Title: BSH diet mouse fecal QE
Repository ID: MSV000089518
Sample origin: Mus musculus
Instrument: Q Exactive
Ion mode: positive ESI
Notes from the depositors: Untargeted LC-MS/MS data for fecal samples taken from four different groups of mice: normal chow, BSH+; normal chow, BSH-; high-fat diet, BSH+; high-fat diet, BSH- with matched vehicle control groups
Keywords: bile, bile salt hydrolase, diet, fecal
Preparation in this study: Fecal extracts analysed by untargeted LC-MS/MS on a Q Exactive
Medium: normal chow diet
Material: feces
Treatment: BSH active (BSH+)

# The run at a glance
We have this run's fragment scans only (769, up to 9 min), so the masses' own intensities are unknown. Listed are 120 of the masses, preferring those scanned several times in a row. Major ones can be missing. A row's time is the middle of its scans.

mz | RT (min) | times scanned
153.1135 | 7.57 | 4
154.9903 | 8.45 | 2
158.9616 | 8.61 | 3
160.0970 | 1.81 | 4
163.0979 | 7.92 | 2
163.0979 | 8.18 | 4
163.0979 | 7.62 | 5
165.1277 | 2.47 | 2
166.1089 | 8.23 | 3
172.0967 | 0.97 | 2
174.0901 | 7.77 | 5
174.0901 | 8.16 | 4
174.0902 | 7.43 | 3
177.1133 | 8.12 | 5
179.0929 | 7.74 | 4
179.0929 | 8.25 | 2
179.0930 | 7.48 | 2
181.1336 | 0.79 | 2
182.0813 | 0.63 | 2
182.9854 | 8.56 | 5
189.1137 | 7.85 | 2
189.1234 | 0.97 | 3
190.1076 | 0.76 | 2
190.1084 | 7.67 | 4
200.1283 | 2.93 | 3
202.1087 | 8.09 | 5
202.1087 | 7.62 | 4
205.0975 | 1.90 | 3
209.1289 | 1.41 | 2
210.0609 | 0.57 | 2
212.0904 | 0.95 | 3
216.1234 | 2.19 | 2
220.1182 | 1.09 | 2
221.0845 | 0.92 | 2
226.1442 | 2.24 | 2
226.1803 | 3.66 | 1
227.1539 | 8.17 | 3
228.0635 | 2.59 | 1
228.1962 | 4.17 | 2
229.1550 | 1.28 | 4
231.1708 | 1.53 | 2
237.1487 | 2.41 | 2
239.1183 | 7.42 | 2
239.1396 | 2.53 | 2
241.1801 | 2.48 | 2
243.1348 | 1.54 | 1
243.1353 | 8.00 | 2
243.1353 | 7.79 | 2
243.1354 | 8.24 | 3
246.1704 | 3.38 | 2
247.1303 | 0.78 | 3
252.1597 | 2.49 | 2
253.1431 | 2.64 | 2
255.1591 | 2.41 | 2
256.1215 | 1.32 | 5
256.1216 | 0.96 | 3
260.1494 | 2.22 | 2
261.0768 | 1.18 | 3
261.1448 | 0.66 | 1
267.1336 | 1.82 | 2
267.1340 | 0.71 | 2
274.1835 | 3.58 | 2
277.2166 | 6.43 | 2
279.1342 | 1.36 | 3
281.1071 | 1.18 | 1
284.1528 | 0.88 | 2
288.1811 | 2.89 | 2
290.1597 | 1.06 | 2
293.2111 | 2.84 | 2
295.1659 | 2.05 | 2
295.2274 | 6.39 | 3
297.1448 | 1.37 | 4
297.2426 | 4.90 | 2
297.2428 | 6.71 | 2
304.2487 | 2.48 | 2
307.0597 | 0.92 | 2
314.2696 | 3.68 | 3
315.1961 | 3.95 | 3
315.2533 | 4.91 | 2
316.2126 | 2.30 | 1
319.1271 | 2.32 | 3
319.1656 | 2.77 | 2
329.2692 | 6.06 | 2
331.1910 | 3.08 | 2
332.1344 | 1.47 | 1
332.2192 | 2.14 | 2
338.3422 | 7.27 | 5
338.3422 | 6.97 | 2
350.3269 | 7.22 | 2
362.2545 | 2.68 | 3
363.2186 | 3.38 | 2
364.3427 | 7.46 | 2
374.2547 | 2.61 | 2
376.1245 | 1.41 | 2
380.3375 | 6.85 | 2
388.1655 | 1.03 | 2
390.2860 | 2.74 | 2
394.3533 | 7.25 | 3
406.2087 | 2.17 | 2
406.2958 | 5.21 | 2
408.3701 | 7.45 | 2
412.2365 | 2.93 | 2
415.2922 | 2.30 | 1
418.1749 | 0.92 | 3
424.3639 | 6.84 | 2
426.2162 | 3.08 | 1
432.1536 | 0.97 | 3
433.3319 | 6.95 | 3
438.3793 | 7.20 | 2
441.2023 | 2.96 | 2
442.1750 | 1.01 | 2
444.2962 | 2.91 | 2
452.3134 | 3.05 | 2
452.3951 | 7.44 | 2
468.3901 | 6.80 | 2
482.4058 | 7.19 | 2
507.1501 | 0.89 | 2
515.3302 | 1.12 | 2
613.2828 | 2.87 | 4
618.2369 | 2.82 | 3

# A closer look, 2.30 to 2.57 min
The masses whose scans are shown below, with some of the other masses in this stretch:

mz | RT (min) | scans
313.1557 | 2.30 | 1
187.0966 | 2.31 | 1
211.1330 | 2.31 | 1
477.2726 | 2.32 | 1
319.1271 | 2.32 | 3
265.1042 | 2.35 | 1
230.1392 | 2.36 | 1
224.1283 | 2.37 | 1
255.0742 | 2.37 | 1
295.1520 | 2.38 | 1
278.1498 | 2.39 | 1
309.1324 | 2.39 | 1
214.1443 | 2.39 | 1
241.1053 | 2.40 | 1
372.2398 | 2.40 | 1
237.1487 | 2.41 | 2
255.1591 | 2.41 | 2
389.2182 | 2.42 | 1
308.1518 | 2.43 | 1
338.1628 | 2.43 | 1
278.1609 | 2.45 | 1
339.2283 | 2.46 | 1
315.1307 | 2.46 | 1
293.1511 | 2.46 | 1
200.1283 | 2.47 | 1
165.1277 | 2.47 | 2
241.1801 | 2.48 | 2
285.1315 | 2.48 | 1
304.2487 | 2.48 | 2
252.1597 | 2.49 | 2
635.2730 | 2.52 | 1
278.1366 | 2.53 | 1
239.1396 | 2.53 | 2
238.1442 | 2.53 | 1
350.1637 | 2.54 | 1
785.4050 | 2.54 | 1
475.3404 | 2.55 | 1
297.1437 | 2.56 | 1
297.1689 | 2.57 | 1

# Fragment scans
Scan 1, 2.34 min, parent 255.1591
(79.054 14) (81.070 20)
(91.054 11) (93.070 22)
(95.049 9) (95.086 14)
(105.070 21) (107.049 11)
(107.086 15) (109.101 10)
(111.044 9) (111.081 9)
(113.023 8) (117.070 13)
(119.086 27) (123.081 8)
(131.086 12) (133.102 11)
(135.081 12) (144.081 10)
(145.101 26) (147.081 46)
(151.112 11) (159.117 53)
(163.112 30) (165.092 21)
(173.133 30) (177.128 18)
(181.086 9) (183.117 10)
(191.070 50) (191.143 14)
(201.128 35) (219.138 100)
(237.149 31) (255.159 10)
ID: C14H23O4+; most likely C14H22O4 as [M+H]+. No structure assigned.
Peak assignments:
  79.054 = C6H7+
  81.070 = C6H9+
  91.054 = C7H7+
  93.070 = C7H9+
  95.049 = C6H7O+
  95.086 = C7H11+
  105.070 = C8H9+
  107.049 = C7H7O+
  107.086 = C8H11+
  109.101 = C8H13+
  111.044 = C6H7O2+
  111.081 = C7H11O+
  113.023 = C5H5O3+
  117.070 = C9H9+
  119.086 = C9H11+
  123.081 = C8H11O+
  131.086 = C10H11+
  133.102 = C10H13+
  135.081 = C9H11O+
  145.101 = C11H13+
  151.112 = C10H15O+
  159.117 = C12H15+
  163.112 = C11H15O+ (loss of C3H8O3)
  165.092 = C10H13O2+ (loss of C4H10O2)
  173.133 = C13H17+
  177.128 = C12H17O+ (loss of C2H6O3)
  181.086 = C10H13O3+ (loss of C4H10O)
  183.117 = C14H15+
  191.143 = C13H19O+ (loss of CH2O2 + H2O)
  201.128 = C14H17O+ (loss of 3 H2O)
  219.138 = C14H19O2+ (loss of 2 H2O)
  237.149 = C14H21O3+ (loss of H2O)
  255.159 = precursor

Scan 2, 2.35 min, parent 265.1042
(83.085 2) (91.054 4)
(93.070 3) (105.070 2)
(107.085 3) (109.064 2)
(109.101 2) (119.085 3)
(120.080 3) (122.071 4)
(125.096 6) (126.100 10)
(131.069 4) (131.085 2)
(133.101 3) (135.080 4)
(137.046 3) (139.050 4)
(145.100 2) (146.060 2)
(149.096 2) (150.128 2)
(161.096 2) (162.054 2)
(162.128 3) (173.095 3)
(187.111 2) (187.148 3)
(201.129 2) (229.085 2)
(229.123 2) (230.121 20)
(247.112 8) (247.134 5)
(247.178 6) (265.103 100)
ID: By mass alone: 133.101 C10H13+, 122.071 C6H8N3+, 120.080 C8H10N+, 119.085 C9H11+, 109.101 C8H13+, 105.070 C8H9+, 93.070 C7H9+, 91.054 C7H7+, 83.085 C6H11+. Commonly read as 120.080 (phenylalanine immonium), 91.054 (benzyl or tropylium), though other structures fit.

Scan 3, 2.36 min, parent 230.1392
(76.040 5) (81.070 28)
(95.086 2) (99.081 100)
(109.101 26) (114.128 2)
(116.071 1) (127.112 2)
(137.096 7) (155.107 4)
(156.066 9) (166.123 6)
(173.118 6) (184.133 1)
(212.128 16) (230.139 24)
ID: Composition C11H20NO4+; not identified further. Likely class: Carboxylic acids and derivatives.
Peak assignments:
  76.040 = C2H6NO2+
  81.070 = C6H9+
  99.081 = C6H11O+
  109.101 = C8H13+
  137.096 = C9H13O+ (loss of C2H7NO3)
  156.066 = C7H10NO3+ (loss of C4H10O)
  166.123 = C10H16NO+ (loss of CH2O2 + H2O)
  173.118 = C9H17O3+ (loss of C2H3NO)
  212.128 = C11H18NO3+ (loss of H2O)
  230.139 = precursor

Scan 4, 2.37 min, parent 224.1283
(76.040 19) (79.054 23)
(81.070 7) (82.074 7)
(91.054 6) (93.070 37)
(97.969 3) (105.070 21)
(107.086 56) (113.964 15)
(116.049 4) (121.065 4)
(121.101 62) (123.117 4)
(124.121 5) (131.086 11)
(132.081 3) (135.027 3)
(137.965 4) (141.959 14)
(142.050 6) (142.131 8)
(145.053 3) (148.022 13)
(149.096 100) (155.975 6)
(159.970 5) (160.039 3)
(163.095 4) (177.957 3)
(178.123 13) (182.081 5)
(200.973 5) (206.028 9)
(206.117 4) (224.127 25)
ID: Best ion formula, uncertain: C12H18NO3+. Another ion of the same compound would help confirm this.
Peak assignments:
  76.040 = C2H6NO2+
  79.054 = C6H7+
  81.070 = C6H9+
  91.054 = C7H7+
  93.070 = C7H9+
  105.070 = C8H9+
  107.086 = C8H11+
  121.101 = C9H13+
  123.117 = C9H15+
  131.086 = C10H11+ (loss of C2H7NO3)
  142.050 = C6H8NO3+ (loss of C6H10)
  149.096 = C10H13O+ (loss of C2H5NO2)
  178.123 = C11H16NO+ (loss of CH2O2)
  182.081 = C9H12NO3+ (loss of C3H6)
  224.127 = precursor

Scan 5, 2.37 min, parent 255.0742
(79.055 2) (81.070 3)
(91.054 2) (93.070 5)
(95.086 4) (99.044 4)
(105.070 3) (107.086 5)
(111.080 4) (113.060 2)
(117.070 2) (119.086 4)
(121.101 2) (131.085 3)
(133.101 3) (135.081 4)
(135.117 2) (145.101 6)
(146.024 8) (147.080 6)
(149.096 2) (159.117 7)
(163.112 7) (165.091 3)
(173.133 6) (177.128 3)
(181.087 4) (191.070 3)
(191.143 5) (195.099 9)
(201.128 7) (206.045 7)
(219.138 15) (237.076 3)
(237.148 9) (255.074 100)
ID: By mass alone: 135.081 C9H11O+, 131.085 C10H11+, 119.086 C9H11+, 117.070 C9H9+, 113.060 C6H9O2+, 107.086 C8H11+, 105.070 C8H9+, 99.044 C5H7O2+, 93.070 C7H9+, 91.054 C7H7+, 81.070 C6H9+, 79.055 C6H7+.

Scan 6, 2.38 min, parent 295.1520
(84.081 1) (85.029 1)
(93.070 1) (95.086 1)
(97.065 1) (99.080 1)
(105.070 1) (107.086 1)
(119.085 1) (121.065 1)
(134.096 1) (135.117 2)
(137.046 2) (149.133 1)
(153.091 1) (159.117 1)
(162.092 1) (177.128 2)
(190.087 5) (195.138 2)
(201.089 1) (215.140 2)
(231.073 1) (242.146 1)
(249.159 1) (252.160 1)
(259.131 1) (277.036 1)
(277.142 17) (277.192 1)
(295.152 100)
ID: Precursor loses H2O to 277.142. By mass alone: 159.117 C12H15+, 137.046 C5H5N4O+, 135.117 C10H15+, 134.096 C9H12N+, 95.086 C7H11+, 93.070 C7H9+, 85.029 C4H5O2+, 84.081 C5H10N+. Tentative formulas, best first: C14H24NaO5+ 0.12.

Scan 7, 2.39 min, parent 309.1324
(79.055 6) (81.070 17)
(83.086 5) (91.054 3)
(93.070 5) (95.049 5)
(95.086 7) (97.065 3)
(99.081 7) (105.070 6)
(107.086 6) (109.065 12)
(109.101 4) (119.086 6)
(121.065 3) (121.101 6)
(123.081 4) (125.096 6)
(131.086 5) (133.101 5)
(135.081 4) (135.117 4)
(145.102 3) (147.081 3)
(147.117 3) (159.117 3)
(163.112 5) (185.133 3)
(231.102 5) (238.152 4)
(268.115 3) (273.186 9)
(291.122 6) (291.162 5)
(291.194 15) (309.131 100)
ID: Best ion formula, uncertain: C14H22NaO6+. The call may need more than this one scan.
Peak assignments:
  79.055 = C6H7+
  81.070 = C6H9+
  83.086 = C6H11+
  91.054 = C7H7+
  93.070 = C7H9+
  95.049 = C6H7O+
  95.086 = C7H11+
  97.065 = C6H9O+
  99.081 = C6H11O+
  105.070 = C8H9+
  107.086 = C8H11+
  109.065 = C7H9O+
  109.101 = C8H13+
  119.086 = C9H11+
  121.065 = C8H9O+
  121.101 = C9H13+
  123.081 = C8H11O+
  125.096 = C8H13O+
  131.086 = C10H11+
  133.101 = C10H13+
  135.081 = C9H11O+
  135.117 = C10H15+
  145.102 = C11H13+
  147.081 = C10H11O+
  147.117 = C11H15+
  159.117 = C12H15+
  163.112 = C11H15O+
  231.102 = C14H15O3+
  291.122 = C14H20NaO5+ (loss of H2O)
  309.131 = precursor

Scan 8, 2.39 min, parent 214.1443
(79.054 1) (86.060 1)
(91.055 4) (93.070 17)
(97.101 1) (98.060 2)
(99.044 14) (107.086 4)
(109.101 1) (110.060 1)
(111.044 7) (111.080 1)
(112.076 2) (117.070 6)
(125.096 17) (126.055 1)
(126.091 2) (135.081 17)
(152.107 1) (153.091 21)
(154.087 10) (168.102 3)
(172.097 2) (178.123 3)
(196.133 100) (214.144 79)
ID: Composition C11H20NO3+; not identified further.
Peak assignments:
  93.070 = C7H9+
  99.044 = C5H7O2+
  111.044 = C6H7O2+
  117.070 = C9H9+
  125.096 = C8H13O+ (loss of C3H7NO2)
  135.081 = C9H11O+
  153.091 = C9H13O2+ (loss of C2H7NO)
  154.087 = C8H12NO2+ (loss of C3H8O)
  196.133 = C11H18NO2+ (loss of H2O)
  214.144 = precursor

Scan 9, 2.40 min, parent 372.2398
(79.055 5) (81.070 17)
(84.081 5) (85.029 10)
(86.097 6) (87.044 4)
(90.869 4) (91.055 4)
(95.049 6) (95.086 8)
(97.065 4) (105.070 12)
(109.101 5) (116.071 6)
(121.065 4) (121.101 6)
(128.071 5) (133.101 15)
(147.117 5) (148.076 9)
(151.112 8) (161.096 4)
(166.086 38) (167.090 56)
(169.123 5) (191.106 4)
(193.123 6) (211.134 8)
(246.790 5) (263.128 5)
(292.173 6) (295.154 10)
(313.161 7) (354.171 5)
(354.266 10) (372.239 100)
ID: By mass alone: 169.123 C10H17O2+, 151.112 C10H15O+, 147.117 C11H15+, 133.101 C10H13+, 128.071 C6H10NO2+, 121.101 C9H13+, 121.065 C8H9O+, 116.071 C5H10NO2+, 109.101 C8H13+, 105.070 C8H9+, 97.065 C6H9O+, 95.086 C7H11+, 95.049 C6H7O+, 91.055 C7H7+, 87.044 C4H7O2+, 86.097 C5H12N+, 85.029 C4H5O2+, 84.081 C5H10N+, 81.070 C6H9+, 79.055 C6H7+.

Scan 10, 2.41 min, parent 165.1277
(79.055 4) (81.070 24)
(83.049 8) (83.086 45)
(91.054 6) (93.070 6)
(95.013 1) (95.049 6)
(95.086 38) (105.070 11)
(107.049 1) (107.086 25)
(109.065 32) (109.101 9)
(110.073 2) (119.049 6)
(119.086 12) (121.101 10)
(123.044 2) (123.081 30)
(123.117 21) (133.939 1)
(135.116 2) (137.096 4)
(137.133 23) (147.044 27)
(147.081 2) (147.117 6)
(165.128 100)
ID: Composition C11H17O+; not identified further.
Peak assignments:
  79.055 = C6H7+ (loss of C5H10O)
  81.070 = C6H9+ (loss of C5H8O)
  83.049 = C5H7O+ (loss of C6H10)
  83.086 = C6H11+ (loss of C5H6O)
  91.054 = C7H7+ (loss of C4H10O)
  93.070 = C7H9+ (loss of C4H8O)
  95.049 = C6H7O+ (loss of C5H10)
  95.086 = C7H11+ (loss of C4H6O)
  105.070 = C8H9+ (loss of C3H8O)
  107.086 = C8H11+ (loss of C3H6O)
  109.065 = C7H9O+ (loss of C4H8)
  109.101 = C8H13+ (loss of C3H4O)
  119.086 = C9H11+ (loss of C2H6O)
  121.101 = C9H13+ (loss of C2H4O)
  123.081 = C8H11O+ (loss of C3H6)
  123.117 = C9H15+ (loss of C2H2O)
  137.096 = C9H13O+ (loss of C2H4)
  137.133 = C10H17+ (loss of CO)
  147.117 = C11H15+ (loss of H2O)
  165.128 = precursor

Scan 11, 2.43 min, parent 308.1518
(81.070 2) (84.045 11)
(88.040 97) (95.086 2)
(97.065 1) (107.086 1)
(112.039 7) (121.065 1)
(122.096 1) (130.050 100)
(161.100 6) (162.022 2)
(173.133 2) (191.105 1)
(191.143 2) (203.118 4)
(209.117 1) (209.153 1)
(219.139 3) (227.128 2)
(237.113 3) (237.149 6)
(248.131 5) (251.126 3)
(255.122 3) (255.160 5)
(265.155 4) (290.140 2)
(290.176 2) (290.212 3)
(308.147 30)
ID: By mass alone: 130.050 C5H8NO3+, 88.040 C3H6NO2+, 84.045 C4H6NO+. Tentative formulas, best first: C13H26NO5S+ 0.09.

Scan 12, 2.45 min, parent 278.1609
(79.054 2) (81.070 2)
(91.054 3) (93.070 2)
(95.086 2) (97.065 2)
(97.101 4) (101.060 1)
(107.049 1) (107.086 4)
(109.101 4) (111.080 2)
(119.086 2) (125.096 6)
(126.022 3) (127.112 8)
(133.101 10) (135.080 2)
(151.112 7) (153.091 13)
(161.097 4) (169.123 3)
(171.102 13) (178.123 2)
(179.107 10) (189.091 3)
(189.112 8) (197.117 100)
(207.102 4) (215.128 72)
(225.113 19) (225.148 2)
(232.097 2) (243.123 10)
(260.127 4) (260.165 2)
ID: C12H24NO6+; most likely C12H20O6 as [M+NH4]+. No structure assigned.
Peak assignments:
  107.086 = C8H11+
  109.101 = C8H13+
  125.096 = C8H13O+
  127.112 = C8H15O+
  133.101 = C10H13+
  151.112 = C10H15O+
  153.091 = C9H13O2+
  161.097 = C11H13O+
  171.102 = C9H15O3+
  179.107 = C11H15O2+
  189.112 = C9H17O4+ (loss of C3H7NO2)
  197.117 = C11H17O3+
  215.128 = C11H19O4+ (loss of CH5NO2)
  225.113 = C12H17O4+ (loss of 2 H2O + NH3)
  243.123 = C12H19O5+ (loss of H2O + NH3)
Ranked candidates for C12H20O6 [M+NH4]+:
  0.14 O=C(O)CCCCCCCC(=O)CC(O)C(=O)O (in silico)
  0.09 8-[(2S,4S)-2,4-dihydroxy-3-oxooxolan-2-yl]octanoic acid, O=C(O)CCCCCCCC1(O)OCC(O)C1=O
  0.77 something else

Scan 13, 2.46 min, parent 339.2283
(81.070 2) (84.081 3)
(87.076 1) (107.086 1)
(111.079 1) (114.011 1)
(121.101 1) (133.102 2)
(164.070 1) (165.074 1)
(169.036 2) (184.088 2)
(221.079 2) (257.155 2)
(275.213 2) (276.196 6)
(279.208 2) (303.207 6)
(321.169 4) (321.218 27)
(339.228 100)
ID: C18H31N2O4+; most likely C18H30N2O4 as [M+H]+. No structure assigned.
Peak assignments:
  81.070 = C6H9+
  84.081 = C5H10N+
  107.086 = C8H11+
  133.102 = C10H13+
  164.070 = C9H10NO2+
  275.213 = C17H27N2O+ (loss of CH2O2 + H2O)
  276.196 = C17H26NO2+ (loss of CH5NO2)
  279.208 = C16H27N2O2+ (loss of C2H4O2)
  303.207 = C18H27N2O2+ (loss of 2 H2O)
  321.218 = C18H29N2O3+ (loss of H2O)
  339.228 = precursor
Ranked candidates for C18H30N2O4 [M+H]+:
  0.12 CCC=CCC1C(=O)CCC1CC(=O)NC(CCCCN)C(=O)O (in silico)
  0.88 something else

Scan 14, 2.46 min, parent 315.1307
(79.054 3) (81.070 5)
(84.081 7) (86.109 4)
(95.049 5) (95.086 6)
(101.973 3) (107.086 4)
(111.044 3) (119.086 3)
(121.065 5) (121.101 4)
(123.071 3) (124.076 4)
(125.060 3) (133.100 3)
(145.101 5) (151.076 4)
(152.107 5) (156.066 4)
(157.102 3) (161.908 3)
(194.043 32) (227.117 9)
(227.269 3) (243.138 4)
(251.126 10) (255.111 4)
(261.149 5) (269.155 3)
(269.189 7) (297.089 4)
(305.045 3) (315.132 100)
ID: By mass alone: 156.066 C7H10NO3+, 152.107 C9H14NO+, 151.076 C9H11O2+, 145.101 C11H13+, 125.060 C7H9O2+, 124.076 C7H10NO+, 121.101 C9H13+, 121.065 C8H9O+, 119.086 C9H11+, 111.044 C6H7O2+, 107.086 C8H11+, 95.086 C7H11+, 95.049 C6H7O+, 84.081 C5H10N+, 81.070 C6H9+, 79.054 C6H7+. Commonly read as 84.081 (lysine or pipecolate immonium), though other structures fit.

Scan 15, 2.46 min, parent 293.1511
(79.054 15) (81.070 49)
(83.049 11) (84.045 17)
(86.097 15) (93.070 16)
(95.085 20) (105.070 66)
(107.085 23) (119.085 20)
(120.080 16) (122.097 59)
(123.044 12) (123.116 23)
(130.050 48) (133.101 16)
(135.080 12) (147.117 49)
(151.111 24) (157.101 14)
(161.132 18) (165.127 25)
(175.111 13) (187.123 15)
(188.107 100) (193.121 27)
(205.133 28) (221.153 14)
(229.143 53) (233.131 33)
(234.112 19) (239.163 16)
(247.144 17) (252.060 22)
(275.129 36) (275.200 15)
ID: Precursor loses C2H4O2 to 233.131. By mass alone: 165.127 C11H17O+, 157.101 C12H13+, 147.117 C11H15+, 135.080 C9H11O+, 133.101 C10H13+, 130.050 C5H8NO3+, 123.116 C9H15+, 123.044 C7H7O2+, 122.097 C8H12N+, 120.080 C8H10N+, 119.085 C9H11+, 107.085 C8H11+, 105.070 C8H9+, 95.085 C7H11+, 93.070 C7H9+, 86.097 C5H12N+, 84.045 C4H6NO+, 83.049 C5H7O+, 81.070 C6H9+, 79.054 C6H7+. Commonly read as 120.080 (phenylalanine immonium), 84.045 (glutamate or glutamine fragment), though other structures fit. Tentative formulas, best first: C13H23ClN4Na+ 0.09.

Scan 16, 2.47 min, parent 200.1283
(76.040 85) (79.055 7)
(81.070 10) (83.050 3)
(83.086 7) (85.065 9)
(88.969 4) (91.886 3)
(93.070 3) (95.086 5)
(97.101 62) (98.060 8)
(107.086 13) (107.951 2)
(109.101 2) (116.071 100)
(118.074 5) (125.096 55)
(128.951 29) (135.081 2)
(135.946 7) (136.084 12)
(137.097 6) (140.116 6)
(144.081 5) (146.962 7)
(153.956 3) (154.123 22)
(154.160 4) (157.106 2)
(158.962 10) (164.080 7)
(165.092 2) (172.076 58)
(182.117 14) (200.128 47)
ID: Best ion formula, uncertain: C10H18NO3+. The call may need more than this one scan.
Peak assignments:
  76.040 = C2H6NO2+
  79.055 = C6H7+
  81.070 = C6H9+
  83.086 = C6H11+
  85.065 = C5H9O+
  95.086 = C7H11+
  97.101 = C7H13+
  98.060 = C5H8NO+
  107.086 = C8H11+ (loss of C2H7NO3)
  116.071 = C5H10NO2+ (loss of C5H8O)
  125.096 = C8H13O+ (loss of C2H5NO2)
  137.097 = C9H13O+ (loss of CH5NO2)
  154.123 = C9H16NO+ (loss of CH2O2)
  200.128 = precursor

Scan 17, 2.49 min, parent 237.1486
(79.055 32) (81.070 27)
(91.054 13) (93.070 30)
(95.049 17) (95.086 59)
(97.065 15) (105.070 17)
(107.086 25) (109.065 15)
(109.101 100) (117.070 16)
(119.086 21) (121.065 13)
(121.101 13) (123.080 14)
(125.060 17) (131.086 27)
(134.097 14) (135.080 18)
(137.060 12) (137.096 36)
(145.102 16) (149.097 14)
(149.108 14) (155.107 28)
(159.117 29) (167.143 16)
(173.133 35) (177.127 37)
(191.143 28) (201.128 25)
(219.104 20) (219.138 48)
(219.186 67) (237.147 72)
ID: Elutes with scan 1, and the two masses fit one molecule, C14H22O4, as [M+H]+ there and [M+H-H2O]+ here. Without that clue: Precursor loses H2O to 219.138, CH2O2 to 191.143, C2H4O2 to 177.127, CH2O2 + H2O to 173.133. By mass alone: 173.133 C13H17+, 167.143 C11H19O+, 159.117 C12H15+, 155.107 C9H15O2+, 149.097 C10H13O+, 145.102 C11H13+, 137.096 C9H13O+, 135.080 C9H11O+, 131.086 C10H11+, 125.060 C7H9O2+, 123.080 C8H11O+, 121.101 C9H13+, 121.065 C8H9O+, 119.086 C9H11+, 117.070 C9H9+, 109.101 C8H13+, 109.065 C7H9O+, 107.086 C8H11+, 105.070 C8H9+, 97.065 C6H9O+, 95.086 C7H11+, 95.049 C6H7O+, 93.070 C7H9+, 91.054 C7H7+, 81.070 C6H9+, 79.055 C6H7+.

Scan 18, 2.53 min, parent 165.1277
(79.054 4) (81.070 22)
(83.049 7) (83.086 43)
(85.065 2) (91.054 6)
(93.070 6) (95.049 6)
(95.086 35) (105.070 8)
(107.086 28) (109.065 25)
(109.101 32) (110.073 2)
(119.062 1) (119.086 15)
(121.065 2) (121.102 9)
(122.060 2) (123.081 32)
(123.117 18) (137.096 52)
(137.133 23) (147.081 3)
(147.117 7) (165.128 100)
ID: Composition C11H17O+; not identified further. A better scan would help confirm this.
Peak assignments:
  79.054 = C6H7+ (loss of C5H10O)
  81.070 = C6H9+ (loss of C5H8O)
  83.049 = C5H7O+ (loss of C6H10)
  83.086 = C6H11+ (loss of C5H6O)
  91.054 = C7H7+ (loss of C4H10O)
  93.070 = C7H9+ (loss of C4H8O)
  95.049 = C6H7O+ (loss of C5H10)
  95.086 = C7H11+ (loss of C4H6O)
  105.070 = C8H9+ (loss of C3H8O)
  107.086 = C8H11+ (loss of C3H6O)
  109.065 = C7H9O+ (loss of C4H8)
  109.101 = C8H13+ (loss of C3H4O)
  119.086 = C9H11+ (loss of C2H6O)
  121.102 = C9H13+ (loss of C2H4O)
  123.081 = C8H11O+ (loss of C3H6)
  123.117 = C9H15+ (loss of C2H2O)
  137.096 = C9H13O+ (loss of C2H4)
  137.133 = C10H17+ (loss of CO)
  147.117 = C11H15+ (loss of H2O)
  165.128 = precursor

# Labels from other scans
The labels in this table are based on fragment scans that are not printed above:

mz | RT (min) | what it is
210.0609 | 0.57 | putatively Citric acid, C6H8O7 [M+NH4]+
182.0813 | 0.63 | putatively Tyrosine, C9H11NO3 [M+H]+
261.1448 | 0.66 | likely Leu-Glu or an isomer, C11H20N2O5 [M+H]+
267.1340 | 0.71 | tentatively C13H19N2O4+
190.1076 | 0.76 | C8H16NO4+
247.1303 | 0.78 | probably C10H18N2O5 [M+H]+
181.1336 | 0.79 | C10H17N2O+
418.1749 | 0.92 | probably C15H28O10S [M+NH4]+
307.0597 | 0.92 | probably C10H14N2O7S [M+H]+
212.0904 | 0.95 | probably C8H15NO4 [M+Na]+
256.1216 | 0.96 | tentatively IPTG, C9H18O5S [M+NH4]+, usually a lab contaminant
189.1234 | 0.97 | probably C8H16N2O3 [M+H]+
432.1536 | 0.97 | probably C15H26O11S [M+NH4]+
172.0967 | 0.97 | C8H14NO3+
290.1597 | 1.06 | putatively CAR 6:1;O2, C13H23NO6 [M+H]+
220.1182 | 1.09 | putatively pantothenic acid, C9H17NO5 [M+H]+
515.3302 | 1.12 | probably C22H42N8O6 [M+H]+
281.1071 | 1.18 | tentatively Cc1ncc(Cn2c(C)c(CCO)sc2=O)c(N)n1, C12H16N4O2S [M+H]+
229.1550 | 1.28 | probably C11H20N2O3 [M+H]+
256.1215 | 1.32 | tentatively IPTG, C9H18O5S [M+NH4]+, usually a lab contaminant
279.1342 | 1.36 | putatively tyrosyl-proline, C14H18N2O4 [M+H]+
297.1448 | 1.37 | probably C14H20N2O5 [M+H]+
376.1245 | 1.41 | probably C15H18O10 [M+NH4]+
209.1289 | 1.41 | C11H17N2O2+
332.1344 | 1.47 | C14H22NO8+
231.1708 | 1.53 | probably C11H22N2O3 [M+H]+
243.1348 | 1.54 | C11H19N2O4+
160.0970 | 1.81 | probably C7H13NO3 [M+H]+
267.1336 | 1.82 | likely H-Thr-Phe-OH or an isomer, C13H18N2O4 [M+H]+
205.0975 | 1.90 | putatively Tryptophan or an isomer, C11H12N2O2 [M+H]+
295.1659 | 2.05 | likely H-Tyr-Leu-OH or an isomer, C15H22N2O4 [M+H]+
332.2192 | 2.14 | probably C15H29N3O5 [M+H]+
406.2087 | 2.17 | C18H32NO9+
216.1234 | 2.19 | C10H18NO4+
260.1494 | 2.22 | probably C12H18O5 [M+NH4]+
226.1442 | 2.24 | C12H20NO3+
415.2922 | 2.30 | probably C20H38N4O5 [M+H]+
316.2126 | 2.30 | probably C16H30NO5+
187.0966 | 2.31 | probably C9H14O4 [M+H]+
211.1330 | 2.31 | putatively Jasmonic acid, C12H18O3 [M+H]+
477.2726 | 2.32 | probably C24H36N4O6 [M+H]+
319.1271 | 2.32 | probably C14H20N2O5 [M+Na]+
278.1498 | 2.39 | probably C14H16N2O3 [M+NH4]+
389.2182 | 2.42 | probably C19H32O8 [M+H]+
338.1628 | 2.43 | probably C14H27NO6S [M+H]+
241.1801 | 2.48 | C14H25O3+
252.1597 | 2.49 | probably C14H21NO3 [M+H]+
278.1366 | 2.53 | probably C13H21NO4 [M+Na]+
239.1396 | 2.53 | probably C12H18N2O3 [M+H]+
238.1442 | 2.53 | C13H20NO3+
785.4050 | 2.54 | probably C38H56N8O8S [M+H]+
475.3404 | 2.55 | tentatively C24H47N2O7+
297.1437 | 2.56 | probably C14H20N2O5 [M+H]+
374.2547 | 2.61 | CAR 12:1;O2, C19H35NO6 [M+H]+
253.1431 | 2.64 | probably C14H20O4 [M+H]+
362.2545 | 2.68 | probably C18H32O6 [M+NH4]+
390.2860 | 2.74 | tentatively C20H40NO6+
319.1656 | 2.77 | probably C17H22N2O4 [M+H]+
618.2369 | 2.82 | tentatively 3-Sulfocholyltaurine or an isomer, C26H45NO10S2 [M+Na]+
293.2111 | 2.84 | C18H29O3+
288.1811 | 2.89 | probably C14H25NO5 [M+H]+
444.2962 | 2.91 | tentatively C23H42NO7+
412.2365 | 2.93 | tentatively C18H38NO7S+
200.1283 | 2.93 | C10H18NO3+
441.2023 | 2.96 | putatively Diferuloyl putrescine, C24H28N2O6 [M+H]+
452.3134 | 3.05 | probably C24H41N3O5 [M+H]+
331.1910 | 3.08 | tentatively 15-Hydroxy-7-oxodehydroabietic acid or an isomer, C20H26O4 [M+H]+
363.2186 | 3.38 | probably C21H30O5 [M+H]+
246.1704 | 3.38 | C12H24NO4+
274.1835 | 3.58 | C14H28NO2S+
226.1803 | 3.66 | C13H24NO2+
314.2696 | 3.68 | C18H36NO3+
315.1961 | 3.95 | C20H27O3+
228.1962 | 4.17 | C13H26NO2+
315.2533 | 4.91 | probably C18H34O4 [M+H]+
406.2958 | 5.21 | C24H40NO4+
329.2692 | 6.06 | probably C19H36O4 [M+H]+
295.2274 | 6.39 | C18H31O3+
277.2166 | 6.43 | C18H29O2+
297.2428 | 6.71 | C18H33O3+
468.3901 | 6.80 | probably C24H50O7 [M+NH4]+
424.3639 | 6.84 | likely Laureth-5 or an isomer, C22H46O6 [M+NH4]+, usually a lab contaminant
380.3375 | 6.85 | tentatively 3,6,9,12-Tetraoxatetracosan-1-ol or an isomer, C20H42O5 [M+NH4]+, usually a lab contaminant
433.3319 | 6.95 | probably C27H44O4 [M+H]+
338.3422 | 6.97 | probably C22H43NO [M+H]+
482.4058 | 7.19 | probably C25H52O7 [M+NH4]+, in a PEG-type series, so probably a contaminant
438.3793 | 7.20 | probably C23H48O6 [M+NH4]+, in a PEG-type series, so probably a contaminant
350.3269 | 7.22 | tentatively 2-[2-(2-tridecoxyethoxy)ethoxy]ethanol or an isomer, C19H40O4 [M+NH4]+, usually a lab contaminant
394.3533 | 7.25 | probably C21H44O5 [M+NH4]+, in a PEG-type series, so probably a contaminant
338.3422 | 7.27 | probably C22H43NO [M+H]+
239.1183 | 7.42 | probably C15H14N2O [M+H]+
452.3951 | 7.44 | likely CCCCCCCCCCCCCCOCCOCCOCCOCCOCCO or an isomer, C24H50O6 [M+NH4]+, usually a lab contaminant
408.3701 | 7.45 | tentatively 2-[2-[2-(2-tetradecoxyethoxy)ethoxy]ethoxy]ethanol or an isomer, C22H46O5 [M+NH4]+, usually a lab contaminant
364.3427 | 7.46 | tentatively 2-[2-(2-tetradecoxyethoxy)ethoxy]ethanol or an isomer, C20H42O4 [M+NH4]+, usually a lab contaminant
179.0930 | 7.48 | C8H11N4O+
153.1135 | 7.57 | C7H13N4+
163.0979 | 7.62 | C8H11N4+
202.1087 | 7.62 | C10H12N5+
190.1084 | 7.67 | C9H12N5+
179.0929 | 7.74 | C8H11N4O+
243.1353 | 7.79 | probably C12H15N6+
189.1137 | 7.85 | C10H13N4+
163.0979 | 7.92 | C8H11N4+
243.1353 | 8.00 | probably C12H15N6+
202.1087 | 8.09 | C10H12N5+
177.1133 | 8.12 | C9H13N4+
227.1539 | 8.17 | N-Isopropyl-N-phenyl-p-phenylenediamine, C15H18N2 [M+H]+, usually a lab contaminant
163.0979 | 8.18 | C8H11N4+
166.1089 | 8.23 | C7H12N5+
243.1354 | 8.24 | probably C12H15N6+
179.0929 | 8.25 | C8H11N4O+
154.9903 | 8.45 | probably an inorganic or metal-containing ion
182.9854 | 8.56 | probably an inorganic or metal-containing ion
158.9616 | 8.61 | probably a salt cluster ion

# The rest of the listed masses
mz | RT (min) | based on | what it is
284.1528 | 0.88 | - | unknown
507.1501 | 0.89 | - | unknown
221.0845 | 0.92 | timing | probably [M+H-H2O]+ of the molecule that gives 256.1216 (tentatively IPTG), usually a lab contaminant
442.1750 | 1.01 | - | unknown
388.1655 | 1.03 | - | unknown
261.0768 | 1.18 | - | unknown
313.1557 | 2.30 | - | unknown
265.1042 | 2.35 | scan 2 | unknown
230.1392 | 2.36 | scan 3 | C11H20NO4+
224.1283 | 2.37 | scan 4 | tentatively C12H18NO3+
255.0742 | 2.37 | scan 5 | unknown
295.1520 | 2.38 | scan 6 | unknown
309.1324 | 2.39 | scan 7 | tentatively C14H22NaO6+
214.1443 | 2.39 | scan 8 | C11H20NO3+
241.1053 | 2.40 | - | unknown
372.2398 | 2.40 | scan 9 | unknown
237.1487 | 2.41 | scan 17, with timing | probably [M+H-H2O]+ of the molecule that gives 255.1591 (C14H22O4)
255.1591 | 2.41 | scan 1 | probably C14H22O4 [M+H]+
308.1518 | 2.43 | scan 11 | unknown
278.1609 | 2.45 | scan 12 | probably C12H20O6 [M+NH4]+
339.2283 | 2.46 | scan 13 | probably C18H30N2O4 [M+H]+
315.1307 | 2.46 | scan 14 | unknown
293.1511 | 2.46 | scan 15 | unknown
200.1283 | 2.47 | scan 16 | tentatively C10H18NO3+
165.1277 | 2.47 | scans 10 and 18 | C11H17O+
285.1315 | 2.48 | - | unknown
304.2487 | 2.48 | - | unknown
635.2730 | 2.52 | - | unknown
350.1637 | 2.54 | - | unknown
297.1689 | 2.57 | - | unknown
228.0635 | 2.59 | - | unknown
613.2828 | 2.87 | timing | probably [M+NH4]+ of the molecule that gives 618.2369 (tentatively 3-Sulfocholyltaurine or an isomer)
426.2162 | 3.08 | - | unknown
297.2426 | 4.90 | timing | probably [M+H-H2O]+ of the molecule that gives 315.2533 (C18H34O4)
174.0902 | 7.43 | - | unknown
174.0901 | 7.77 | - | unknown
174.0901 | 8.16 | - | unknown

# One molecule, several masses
- At 0.96 min, 2 masses probably come from one molecule, tentatively IPTG (C9H18O5S), usually a lab contaminant: 256.1216 [M+NH4]+ and 221.0845 [M+H-H2O]+.
- At 2.41 min, 2 masses probably come from one molecule, C14H22O4: 255.1591 [M+H]+ and 237.1487 [M+H-H2O]+.
- At 2.82 min, 2 masses probably come from one molecule, tentatively 3-Sulfocholyltaurine or an isomer (C26H45NO10S2): 618.2369 [M+Na]+ and 613.2828 [M+NH4]+.
- At 4.91 min, 2 masses probably come from one molecule, C18H34O4: 315.2533 [M+H]+ and 297.2426 [M+H-H2O]+.